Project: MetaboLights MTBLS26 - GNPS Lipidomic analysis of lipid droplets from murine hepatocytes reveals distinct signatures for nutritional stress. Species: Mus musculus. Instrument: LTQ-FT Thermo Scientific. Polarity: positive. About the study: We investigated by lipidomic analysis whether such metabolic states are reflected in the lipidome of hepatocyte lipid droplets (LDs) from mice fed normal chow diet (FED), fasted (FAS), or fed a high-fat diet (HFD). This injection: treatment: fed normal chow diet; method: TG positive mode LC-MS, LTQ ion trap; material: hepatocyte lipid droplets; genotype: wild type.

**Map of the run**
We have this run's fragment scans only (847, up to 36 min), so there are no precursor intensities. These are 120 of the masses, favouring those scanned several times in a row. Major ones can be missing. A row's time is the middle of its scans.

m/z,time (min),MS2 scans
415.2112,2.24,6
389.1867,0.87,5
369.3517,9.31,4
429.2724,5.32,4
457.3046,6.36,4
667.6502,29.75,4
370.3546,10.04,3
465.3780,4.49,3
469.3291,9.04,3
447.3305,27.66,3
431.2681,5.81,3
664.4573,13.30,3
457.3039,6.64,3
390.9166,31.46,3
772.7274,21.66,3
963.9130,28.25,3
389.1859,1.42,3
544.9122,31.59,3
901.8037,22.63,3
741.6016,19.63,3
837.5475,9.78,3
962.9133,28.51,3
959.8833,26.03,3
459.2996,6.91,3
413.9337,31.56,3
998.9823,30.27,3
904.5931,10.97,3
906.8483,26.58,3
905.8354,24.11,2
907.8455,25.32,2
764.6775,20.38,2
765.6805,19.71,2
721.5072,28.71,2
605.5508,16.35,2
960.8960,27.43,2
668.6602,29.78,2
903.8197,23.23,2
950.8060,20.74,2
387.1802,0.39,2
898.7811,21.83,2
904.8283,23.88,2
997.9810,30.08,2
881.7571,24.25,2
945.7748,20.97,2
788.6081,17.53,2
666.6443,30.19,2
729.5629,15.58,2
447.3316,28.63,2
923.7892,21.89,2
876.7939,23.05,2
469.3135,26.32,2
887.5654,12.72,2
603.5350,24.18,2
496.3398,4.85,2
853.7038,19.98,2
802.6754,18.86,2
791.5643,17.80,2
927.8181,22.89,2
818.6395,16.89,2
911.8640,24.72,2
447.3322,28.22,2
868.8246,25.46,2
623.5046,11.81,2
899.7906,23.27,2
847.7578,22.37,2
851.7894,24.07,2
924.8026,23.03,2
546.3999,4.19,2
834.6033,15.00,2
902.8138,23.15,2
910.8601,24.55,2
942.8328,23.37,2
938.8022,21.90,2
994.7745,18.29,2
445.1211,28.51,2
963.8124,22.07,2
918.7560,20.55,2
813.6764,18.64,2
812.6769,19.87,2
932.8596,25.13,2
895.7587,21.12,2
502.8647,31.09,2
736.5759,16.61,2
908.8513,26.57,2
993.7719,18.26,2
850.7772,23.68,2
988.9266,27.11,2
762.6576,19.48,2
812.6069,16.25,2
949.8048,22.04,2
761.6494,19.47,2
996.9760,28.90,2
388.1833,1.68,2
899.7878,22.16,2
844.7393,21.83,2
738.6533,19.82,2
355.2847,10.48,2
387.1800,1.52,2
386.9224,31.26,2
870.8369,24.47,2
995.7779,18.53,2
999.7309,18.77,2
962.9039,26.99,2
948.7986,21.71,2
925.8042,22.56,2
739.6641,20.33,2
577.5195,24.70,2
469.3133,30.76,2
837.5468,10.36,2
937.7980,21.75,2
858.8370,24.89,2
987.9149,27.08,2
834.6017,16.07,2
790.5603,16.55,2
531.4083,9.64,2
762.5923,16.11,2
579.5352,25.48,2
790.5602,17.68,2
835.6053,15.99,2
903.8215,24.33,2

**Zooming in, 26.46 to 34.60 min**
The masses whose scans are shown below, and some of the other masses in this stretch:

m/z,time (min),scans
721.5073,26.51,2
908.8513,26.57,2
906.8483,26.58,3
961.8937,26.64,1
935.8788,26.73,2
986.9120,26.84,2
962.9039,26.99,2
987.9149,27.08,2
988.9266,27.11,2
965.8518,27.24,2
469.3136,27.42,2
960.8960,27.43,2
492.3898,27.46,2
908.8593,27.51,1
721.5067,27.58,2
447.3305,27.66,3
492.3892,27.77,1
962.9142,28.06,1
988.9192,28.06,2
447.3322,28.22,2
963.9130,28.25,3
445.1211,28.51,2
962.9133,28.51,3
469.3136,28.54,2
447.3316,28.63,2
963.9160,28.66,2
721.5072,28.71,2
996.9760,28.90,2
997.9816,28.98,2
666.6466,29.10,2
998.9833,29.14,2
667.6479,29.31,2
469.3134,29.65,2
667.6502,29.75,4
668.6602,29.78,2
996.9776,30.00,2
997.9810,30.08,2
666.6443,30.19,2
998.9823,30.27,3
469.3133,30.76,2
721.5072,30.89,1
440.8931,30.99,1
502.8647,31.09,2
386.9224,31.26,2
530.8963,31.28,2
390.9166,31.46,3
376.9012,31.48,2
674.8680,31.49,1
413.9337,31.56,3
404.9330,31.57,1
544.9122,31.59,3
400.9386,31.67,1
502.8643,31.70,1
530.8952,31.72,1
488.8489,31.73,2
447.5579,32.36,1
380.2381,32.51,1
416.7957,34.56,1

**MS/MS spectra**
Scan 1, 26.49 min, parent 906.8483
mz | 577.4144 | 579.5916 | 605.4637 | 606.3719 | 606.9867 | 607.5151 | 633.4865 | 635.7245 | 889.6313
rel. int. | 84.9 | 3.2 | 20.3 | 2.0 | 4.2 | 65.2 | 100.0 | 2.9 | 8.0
Ion formula probably C57H112NO6+. A better scan would help confirm this. Some main peaks are unassigned, so the spectrum may be mixed.

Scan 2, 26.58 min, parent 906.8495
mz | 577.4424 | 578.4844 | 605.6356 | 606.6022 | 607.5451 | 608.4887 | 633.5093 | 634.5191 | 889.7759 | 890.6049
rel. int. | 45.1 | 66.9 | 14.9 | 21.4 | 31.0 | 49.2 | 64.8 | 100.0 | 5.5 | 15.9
Ion formula probably C57H112NO6+. Some main peaks are unassigned, so the spectrum may be mixed.

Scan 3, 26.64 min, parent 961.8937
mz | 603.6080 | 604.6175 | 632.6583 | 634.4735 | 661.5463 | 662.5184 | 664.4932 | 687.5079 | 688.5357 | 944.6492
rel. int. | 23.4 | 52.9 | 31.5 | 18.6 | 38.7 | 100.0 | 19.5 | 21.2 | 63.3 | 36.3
Ion formula probably C61H118NO6+. The selected precursor is its M+1 isotope peak.

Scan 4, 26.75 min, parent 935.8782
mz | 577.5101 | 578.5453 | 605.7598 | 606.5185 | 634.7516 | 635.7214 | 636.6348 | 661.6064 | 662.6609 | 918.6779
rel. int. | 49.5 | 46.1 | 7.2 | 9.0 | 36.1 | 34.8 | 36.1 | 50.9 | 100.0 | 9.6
Ion formula probably C59H116NO6+. The selected precursor is its M+1 isotope peak. (p = 0.70)

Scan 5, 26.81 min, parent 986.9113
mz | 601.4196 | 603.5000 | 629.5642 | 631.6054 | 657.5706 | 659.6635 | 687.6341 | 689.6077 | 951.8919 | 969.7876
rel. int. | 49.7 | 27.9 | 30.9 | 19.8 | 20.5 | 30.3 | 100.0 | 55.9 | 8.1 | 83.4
The ion is C63H120NO6+. (p = 0.91). Likely class: Glycerolipids.
Annotated peaks:
  603.5000 C38H67O5+
  631.6054 C42H79O3+
  659.6635 C45H87O2+
  687.6341 C45H83O4+
  689.6077 C44H81O5+

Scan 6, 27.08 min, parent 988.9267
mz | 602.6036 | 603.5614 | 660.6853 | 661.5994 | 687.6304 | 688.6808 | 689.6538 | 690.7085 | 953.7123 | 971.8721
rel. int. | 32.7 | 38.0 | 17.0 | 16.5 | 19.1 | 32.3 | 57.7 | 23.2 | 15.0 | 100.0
The ion is C63H122NO6+.

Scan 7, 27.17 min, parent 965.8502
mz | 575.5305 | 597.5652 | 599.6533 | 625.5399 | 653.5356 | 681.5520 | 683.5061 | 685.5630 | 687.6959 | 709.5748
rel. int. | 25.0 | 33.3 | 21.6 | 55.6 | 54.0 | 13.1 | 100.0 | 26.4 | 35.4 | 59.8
Ion formula probably C63H113O6+. A better scan would help confirm this. (p = 0.73).
Annotated peaks:
  597.5652 C41H73O2+
  599.6533 C43H83+
  625.5399 C38H73O6+
  681.5520 C44H73O5+
  687.6959 C47H91O2+
  709.5748 C46H77O5+

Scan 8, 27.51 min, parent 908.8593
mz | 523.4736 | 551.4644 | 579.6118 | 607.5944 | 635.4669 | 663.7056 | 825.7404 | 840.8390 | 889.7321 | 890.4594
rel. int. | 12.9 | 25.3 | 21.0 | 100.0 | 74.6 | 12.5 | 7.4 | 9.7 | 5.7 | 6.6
Ion formula probably C57H114NO6+. (p = 0.57).
Annotated peaks:
  523.4736 C33H63O4+
  579.6118 C39H79O2+
  663.7056 C45H91O2+
  840.8390 C53H110NO5+ (C4H4O lost)

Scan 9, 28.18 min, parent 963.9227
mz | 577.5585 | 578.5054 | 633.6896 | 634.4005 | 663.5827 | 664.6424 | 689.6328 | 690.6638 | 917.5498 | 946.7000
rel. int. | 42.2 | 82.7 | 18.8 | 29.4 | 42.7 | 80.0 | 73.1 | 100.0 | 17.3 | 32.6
Ion formula probably C61H120NO6+. The selected precursor is its M+1 isotope peak.

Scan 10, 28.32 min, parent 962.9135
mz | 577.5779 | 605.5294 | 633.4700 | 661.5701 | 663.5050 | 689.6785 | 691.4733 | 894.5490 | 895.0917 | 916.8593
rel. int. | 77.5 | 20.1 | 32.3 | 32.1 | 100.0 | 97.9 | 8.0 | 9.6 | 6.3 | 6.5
The ion is C61H120NO6+. A better scan would help confirm this. Some main peaks are unassigned, so the spectrum may be mixed.

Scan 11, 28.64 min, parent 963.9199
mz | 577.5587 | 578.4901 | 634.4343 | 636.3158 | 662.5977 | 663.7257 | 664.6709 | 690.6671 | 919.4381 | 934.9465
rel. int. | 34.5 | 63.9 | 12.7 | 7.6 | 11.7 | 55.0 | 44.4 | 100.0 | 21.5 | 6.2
Ion formula probably C61H120NO6+. The selected precursor is its M+1 isotope peak. (p = 0.71)

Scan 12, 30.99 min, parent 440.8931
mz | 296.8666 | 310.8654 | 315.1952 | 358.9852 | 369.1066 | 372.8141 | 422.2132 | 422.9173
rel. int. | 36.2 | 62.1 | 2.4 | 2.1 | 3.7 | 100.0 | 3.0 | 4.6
Reads as inorganic or metal-containing ion. (p = 0.65)

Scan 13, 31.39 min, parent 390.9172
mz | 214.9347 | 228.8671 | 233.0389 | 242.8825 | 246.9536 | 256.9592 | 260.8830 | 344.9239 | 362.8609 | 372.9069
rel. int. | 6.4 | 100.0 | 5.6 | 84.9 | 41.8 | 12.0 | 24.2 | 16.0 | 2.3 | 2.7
Reads as inorganic or metal-containing ion. (p = 0.65)

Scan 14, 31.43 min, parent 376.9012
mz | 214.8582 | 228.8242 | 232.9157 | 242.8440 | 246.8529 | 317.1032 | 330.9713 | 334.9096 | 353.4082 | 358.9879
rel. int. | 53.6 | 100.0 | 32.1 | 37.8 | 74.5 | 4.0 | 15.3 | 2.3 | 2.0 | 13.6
Reads as inorganic or metal-containing ion. (p = 0.65)

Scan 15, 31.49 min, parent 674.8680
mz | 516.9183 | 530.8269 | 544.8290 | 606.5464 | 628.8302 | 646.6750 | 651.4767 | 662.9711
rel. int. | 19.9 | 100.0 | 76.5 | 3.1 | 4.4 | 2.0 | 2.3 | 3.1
Reads as inorganic or metal-containing ion. (p = 0.65)

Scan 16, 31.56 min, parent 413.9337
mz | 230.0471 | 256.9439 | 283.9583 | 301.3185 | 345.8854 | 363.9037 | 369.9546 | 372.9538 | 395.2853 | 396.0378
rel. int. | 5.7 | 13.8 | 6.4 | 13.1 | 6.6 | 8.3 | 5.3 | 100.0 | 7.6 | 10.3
Reads as inorganic or metal-containing ion. (p = 0.65)

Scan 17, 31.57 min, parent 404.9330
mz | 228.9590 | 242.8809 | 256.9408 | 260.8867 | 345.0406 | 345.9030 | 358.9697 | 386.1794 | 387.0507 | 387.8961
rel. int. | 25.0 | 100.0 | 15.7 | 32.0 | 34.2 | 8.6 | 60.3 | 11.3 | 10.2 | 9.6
Reads as inorganic or metal-containing ion. (p = 0.65)

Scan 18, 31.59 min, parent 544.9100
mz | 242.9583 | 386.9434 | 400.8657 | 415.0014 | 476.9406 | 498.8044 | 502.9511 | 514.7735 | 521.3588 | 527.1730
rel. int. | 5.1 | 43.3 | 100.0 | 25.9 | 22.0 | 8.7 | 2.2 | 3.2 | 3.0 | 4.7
Reads as inorganic or metal-containing ion. (p = 0.65)

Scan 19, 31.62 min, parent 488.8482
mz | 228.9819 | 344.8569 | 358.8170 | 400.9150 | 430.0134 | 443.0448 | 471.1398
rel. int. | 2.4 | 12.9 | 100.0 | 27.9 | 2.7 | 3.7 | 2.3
Reads as inorganic or metal-containing ion. (p = 0.80)

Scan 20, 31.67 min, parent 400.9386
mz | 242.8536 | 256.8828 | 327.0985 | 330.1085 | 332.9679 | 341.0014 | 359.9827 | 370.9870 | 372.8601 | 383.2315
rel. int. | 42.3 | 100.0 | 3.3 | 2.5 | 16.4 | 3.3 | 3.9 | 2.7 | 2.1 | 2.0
Reads as inorganic or metal-containing ion. (p = 0.65)

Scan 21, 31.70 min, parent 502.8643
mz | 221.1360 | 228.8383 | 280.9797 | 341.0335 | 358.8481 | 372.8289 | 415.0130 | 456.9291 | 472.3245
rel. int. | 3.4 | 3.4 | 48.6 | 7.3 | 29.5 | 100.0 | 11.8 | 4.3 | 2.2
Reads as inorganic or metal-containing ion. (p = 0.65)

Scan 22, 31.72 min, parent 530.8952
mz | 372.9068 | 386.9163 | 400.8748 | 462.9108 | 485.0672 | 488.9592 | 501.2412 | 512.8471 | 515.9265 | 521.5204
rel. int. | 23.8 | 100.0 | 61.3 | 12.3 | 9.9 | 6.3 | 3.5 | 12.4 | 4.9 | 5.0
Reads as inorganic or metal-containing ion. (p = 0.65)

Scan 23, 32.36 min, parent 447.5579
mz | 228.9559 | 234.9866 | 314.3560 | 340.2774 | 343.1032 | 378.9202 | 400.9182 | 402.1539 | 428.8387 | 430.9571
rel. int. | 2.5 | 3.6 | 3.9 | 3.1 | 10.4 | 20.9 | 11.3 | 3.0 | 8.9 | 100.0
Reads as inorganic or metal-containing ion. (p = 0.65)

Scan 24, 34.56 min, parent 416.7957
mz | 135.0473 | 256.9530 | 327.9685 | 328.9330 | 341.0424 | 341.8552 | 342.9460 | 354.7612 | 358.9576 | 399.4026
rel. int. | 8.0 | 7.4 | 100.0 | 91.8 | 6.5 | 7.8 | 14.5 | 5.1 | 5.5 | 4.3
Reads as inorganic or metal-containing ion. (p = 0.65)

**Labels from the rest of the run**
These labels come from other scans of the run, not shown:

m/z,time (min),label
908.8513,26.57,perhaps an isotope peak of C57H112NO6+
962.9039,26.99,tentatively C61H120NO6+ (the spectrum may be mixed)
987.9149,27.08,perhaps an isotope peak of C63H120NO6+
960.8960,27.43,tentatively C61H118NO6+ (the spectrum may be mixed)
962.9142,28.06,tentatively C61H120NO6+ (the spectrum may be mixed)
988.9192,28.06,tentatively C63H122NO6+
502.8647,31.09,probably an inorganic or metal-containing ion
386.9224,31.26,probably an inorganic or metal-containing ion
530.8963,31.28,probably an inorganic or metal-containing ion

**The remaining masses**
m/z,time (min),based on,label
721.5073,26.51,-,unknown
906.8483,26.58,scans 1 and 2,tentatively C57H112NO6+ (the spectrum may be mixed)
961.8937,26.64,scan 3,perhaps an isotope peak of C61H118NO6+
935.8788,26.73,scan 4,perhaps an isotope peak of C59H116NO6+
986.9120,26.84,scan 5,C63H120NO6+
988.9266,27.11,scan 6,probably C63H122NO6+
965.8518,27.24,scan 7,tentatively C63H113O6+
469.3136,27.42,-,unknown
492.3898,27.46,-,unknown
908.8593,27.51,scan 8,tentatively C57H114NO6+
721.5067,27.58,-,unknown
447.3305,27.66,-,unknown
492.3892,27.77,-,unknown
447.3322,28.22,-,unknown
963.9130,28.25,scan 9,perhaps an isotope peak of C61H120NO6+
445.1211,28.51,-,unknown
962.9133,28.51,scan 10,probably C61H120NO6+ (the spectrum may be mixed)
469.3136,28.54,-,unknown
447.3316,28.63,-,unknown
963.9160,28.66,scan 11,perhaps an isotope peak of C61H120NO6+
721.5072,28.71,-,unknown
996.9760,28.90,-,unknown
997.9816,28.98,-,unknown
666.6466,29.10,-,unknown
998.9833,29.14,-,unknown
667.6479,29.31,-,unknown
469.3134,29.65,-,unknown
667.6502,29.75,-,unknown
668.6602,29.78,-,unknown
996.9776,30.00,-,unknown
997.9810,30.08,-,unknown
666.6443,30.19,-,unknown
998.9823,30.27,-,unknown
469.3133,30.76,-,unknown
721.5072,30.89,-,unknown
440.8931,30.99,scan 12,probably an inorganic or metal-containing ion
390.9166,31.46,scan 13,probably an inorganic or metal-containing ion
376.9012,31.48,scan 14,probably an inorganic or metal-containing ion
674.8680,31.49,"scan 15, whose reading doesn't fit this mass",unknown
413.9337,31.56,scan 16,probably an inorganic or metal-containing ion
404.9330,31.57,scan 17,probably an inorganic or metal-containing ion
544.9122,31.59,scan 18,probably an inorganic or metal-containing ion
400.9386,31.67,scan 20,probably an inorganic or metal-containing ion
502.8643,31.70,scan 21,probably an inorganic or metal-containing ion
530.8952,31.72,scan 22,probably an inorganic or metal-containing ion
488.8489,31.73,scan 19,probably an inorganic or metal-containing ion
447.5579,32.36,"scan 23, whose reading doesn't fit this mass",unknown
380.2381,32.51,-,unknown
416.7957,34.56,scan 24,probably an inorganic or metal-containing ion